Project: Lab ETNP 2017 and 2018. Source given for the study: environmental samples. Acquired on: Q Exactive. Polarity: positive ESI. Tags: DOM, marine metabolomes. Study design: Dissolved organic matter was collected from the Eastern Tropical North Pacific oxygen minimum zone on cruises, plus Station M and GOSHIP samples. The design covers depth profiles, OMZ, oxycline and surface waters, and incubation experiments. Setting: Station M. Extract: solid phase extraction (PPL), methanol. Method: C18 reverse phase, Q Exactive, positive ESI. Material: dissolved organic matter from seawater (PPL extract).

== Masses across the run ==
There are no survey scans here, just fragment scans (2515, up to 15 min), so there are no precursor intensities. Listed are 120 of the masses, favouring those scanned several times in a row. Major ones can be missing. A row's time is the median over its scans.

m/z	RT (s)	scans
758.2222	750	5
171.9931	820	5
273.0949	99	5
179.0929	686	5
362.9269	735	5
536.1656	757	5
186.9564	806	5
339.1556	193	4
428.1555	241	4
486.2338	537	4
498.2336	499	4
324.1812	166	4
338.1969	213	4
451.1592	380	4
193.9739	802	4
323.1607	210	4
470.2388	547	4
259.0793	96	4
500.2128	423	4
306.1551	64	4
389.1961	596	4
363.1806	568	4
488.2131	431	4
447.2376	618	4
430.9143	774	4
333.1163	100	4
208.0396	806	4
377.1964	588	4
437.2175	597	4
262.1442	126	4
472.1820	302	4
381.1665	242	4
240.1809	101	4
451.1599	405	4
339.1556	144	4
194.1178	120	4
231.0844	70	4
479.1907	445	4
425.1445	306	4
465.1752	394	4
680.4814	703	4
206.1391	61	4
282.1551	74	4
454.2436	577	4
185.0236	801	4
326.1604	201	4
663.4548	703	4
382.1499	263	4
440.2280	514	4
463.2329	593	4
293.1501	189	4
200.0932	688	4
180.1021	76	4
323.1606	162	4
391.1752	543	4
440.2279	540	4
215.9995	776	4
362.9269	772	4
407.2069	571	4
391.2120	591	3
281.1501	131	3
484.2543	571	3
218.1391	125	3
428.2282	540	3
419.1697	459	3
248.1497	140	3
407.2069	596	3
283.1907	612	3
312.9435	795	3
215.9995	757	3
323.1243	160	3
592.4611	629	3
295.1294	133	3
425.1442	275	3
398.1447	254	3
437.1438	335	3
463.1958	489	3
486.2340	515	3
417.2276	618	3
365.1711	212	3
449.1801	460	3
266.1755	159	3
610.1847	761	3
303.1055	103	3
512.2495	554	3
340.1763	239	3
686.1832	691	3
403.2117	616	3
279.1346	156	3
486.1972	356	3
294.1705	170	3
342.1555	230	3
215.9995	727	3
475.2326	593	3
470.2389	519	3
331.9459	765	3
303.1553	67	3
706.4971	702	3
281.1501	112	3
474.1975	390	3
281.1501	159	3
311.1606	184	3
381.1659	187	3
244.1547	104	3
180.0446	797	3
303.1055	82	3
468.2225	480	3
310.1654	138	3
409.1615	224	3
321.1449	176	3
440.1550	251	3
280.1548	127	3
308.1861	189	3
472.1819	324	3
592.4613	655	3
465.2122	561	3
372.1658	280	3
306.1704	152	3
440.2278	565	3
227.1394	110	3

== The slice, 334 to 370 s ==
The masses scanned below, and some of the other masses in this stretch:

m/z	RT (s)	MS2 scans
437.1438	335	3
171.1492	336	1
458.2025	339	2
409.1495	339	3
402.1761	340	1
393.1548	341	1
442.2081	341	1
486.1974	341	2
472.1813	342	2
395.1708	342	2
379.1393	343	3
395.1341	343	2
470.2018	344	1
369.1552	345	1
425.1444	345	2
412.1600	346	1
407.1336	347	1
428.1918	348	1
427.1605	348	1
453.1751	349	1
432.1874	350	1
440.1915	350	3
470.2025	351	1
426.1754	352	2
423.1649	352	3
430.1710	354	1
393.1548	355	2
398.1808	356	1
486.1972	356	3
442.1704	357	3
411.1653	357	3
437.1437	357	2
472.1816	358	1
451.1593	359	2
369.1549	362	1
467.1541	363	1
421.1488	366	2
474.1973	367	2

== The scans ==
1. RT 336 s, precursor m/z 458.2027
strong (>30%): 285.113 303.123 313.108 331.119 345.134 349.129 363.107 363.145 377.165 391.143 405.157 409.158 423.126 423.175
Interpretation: Composition C21H32NO10+; not identified further.

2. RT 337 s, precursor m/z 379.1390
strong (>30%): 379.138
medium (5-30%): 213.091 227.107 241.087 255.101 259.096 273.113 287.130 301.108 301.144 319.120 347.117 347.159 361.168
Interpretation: Peaks explained: 301.108 C17H17O5+, 227.107 C15H15O2+, 213.091 C14H13O2+. Likely formula C19H22O8 ([M+H]+, ion C19H23O8+). Estimated probability 0.71.

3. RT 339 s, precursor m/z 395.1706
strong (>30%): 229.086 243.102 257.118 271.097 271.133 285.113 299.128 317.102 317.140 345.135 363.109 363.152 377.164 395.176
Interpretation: Likely formula C20H26O8 ([M+H]+, ion C20H27O8+). Estimated probability 0.96.

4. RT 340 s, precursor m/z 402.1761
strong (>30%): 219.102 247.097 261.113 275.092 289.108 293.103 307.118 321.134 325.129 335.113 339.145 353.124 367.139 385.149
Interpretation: Likely formula C18H24O9 ([M+NH4]+, ion C18H28NO9+). Estimated probability 0.96.

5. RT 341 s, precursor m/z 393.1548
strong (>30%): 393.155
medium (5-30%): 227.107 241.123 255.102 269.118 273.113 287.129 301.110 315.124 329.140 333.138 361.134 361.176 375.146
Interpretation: Likely formula C20H24O8 ([M+H]+, ion C20H25O8+). Estimated probability 0.83.

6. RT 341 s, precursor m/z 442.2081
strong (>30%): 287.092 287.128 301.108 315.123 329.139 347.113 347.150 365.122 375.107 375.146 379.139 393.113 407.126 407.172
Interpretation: Fragments: 375.146 C20H23O7+, 347.113 C18H19O7+. Likely formula C21H28O9 ([M+NH4]+, ion C21H32NO9+).

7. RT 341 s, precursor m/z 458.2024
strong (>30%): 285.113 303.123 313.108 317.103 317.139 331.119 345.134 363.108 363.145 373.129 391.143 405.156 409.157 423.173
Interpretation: Composition C21H32NO10+; not identified further. This scan alone may not settle the call.

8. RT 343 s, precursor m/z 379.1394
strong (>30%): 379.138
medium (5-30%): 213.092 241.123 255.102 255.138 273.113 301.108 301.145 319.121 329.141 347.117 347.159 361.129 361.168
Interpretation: Mass differences fit H2O to 361.129. Likely formula C19H22O8 ([M+H]+, ion C19H23O8+). Estimated probability 0.71.

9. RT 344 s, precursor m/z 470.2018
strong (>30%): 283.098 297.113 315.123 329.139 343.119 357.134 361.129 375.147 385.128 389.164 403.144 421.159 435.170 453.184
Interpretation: Composition C22H32NO10+; not identified further.

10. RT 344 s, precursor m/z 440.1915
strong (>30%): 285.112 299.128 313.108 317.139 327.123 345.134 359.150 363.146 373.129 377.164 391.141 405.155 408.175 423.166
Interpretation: Mass differences fit NH3 to 423.166, H2O + NH3 to 405.155. Composition C21H30NO9+; not identified further. This scan alone may not settle the call. Estimated probability 0.97.

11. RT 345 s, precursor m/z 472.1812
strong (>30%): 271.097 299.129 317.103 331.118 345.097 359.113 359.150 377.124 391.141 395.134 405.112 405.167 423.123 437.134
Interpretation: Likely formula C21H26O11 ([M+NH4]+, ion C21H30NO11+). Estimated probability 0.92.

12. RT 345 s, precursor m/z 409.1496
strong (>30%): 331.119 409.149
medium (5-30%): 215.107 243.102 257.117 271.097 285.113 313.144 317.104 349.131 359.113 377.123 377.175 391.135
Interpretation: Mass differences fit CH4O to 377.123. Likely formula C20H24O9 ([M+H]+, ion C20H25O9+). Estimated probability 0.88.

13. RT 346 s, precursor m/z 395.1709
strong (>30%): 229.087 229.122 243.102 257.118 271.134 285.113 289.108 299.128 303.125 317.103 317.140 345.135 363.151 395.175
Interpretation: Likely formula C20H26O8 ([M+H]+, ion C20H27O8+). Estimated probability 0.93.

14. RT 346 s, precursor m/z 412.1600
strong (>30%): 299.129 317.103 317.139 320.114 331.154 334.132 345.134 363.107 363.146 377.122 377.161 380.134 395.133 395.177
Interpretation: Mass differences fit NH3 to 395.133, CH4O to 380.134. Peaks explained: 380.134 C18H22NO8+, 317.139 C18H21O5+, 317.103 C17H17O6+. Ion formula probably C19H26NO9+. Estimated probability 0.76.

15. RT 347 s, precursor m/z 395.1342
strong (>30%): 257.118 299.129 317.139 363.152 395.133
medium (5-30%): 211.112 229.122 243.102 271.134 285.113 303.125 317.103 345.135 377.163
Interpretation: Likely formula C19H22O9 ([M+H]+, ion C19H23O9+). Estimated probability 0.84.

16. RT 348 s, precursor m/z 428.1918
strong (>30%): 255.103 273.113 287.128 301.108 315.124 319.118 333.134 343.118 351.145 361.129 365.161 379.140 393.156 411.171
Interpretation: Likely formula C20H26O9 ([M+NH4]+, ion C20H30NO9+). Estimated probability 0.96.

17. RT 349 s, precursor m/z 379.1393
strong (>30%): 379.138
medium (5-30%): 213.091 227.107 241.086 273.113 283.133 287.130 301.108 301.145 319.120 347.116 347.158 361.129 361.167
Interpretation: Mass differences fit H2O to 361.129. Composition C19H23O8+; not identified further. This scan alone may not settle the call. Estimated probability 0.98.

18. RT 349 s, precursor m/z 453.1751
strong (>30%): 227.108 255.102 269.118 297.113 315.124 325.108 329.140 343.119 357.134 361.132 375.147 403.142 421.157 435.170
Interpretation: Likely formula C22H28O10 ([M+H]+, ion C22H29O10+). This scan alone may not settle the call. Estimated probability 0.79.

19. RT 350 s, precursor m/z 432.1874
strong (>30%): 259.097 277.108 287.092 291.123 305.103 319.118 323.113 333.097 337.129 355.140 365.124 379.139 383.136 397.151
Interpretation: Likely formula C19H26O10 ([M+NH4]+, ion C19H30NO10+). Estimated probability 0.93.

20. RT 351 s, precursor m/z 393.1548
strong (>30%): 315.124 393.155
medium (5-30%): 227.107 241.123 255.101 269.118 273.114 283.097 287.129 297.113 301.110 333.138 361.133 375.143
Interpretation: Likely formula C20H24O8 ([M+H]+, ion C20H25O8+). Estimated probability 0.83.

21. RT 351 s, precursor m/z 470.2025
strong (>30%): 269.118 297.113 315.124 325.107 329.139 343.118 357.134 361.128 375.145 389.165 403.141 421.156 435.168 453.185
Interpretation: Composition C22H32NO10+; not identified further.

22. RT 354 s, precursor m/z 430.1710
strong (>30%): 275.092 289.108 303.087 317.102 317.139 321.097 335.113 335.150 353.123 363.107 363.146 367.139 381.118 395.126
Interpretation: Likely formula C19H24O10 ([M+NH4]+, ion C19H28NO10+). Estimated probability 0.92.

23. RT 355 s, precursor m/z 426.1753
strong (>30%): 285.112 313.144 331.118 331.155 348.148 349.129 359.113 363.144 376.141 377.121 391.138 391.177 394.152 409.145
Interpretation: Mass differences fit H2O + NH3 to 391.138. Assigned product ions: 391.138 C20H23O8+, 331.118 C18H19O6+. Composition C20H28NO9+; not identified further. Estimated probability 0.98.

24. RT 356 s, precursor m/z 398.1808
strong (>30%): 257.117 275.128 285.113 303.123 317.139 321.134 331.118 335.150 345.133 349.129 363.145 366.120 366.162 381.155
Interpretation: Composition C19H28NO8+; not identified further. Estimated probability 0.99.

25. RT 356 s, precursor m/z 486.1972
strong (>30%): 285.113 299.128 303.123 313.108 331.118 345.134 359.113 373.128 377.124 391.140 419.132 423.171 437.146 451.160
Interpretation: Assigned ions: 451.160 C22H27O10+, 391.140 C20H23O8+, 373.128 C20H21O7+, 359.113 C19H19O7+. Likely formula C22H28O11 ([M+NH4]+, ion C22H32NO11+). Estimated probability 0.95.

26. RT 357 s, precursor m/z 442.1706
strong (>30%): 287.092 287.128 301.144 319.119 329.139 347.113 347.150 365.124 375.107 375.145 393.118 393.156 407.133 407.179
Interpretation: Mass differences fit H2O + NH3 to 407.133. Likely formula C20H24O10 ([M+NH4]+, ion C20H28NO10+). Estimated probability 0.94.

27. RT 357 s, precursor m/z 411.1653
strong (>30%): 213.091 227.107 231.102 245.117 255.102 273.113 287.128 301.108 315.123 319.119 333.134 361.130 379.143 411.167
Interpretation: Fragments: 333.134 C18H21O6+, 315.123 C18H19O5+, 273.113 C16H17O4+. Composition C20H27O9+; not identified further. Estimated probability 1.00.

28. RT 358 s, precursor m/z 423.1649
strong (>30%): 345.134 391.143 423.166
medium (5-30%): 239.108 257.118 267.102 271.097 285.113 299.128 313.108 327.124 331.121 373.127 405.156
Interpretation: Likely formula C21H26O9 ([M+H]+, ion C21H27O9+). Estimated probability 0.87.

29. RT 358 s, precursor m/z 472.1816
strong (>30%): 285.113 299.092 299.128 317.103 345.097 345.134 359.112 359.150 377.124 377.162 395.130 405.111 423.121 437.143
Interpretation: Fragments: 377.124 C19H21O8+, 359.112 C19H19O7+, 299.128 C18H19O4+. Composition C21H30NO11+; not identified further. Estimated probability 0.99.

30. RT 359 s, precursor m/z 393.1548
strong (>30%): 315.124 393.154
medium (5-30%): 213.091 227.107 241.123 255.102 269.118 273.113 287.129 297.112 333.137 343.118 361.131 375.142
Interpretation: Mass differences fit C6H12O6 to 213.091. Likely formula C20H24O8 ([M+H]+, ion C20H25O8+). Estimated probability 0.86.

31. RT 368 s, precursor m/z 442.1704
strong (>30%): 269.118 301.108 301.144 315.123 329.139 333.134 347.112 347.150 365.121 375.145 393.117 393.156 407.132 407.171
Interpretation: Likely formula C20H24O10 ([M+NH4]+, ion C20H28NO10+). Estimated probability 0.98.

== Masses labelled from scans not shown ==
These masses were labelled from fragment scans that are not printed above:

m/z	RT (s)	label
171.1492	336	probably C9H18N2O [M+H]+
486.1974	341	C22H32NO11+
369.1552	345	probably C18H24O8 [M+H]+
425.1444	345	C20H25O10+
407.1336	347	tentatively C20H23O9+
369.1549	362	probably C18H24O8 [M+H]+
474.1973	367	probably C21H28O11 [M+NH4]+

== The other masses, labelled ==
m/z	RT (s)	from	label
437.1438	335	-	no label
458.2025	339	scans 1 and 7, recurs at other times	probably C21H32NO10+ (perhaps background, or a peak's tail)
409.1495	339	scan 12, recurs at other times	probably C20H24O9 [M+H]+ (perhaps background, or a peak's tail)
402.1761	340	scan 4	probably C18H24O9 [M+NH4]+
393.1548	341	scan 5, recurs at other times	probably C20H24O8 [M+H]+ (perhaps background, or a peak's tail)
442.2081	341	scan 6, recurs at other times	probably C21H28O9 [M+NH4]+ (perhaps background, or a peak's tail)
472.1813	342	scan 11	probably C21H26O11 [M+NH4]+
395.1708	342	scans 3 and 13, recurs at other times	probably C20H26O8 [M+H]+ (perhaps background, or a peak's tail)
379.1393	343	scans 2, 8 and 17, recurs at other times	probably C19H22O8 [M+H]+ (perhaps background, or a peak's tail)
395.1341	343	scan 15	probably C19H22O9 [M+H]+
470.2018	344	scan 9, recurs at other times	probably C22H32NO10+ (perhaps background, or a peak's tail)
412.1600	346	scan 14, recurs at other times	tentatively C19H26NO9+ (perhaps background, or a peak's tail)
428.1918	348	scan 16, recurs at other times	probably C20H26O9 [M+NH4]+ (perhaps background, or a peak's tail)
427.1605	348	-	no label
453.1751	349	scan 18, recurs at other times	probably C22H28O10 [M+H]+ (perhaps background, or a peak's tail)
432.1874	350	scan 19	probably C19H26O10 [M+NH4]+
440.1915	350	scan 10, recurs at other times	probably C21H30NO9+ (perhaps background, or a peak's tail)
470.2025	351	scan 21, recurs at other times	probably C22H32NO10+ (perhaps background, or a peak's tail)
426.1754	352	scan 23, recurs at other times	C20H28NO9+ (perhaps background, or a peak's tail)
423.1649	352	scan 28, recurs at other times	probably C21H26O9 [M+H]+ (perhaps background, or a peak's tail)
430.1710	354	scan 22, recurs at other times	probably C19H24O10 [M+NH4]+ (perhaps background, or a peak's tail)
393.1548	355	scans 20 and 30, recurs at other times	probably C20H24O8 [M+H]+ (perhaps background, or a peak's tail)
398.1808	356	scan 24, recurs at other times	C19H28NO8+ (perhaps background, or a peak's tail)
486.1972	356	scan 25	probably C22H28O11 [M+NH4]+
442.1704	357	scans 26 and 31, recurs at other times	probably C20H24O10 [M+NH4]+ (perhaps background, or a peak's tail)
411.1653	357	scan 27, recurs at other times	C20H27O9+ (perhaps background, or a peak's tail)
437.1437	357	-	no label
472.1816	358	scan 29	C21H30NO11+
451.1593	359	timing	probably [M+H-H2O]+ of the molecule that gives 486.1972 (C22H28O11)
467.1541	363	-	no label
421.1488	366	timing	probably [M+H-2H2O]+ of the molecule that gives 474.1973 (C21H28O11)

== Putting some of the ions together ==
- At 356 s, 2 masses probably come from one molecule, C22H28O11: 486.1972 [M+NH4]+ and 451.1593 [M+H-H2O]+.
- At 367 s, 2 masses probably come from one molecule, C21H28O11: 474.1973 [M+NH4]+ and 421.1488 [M+H-2H2O]+.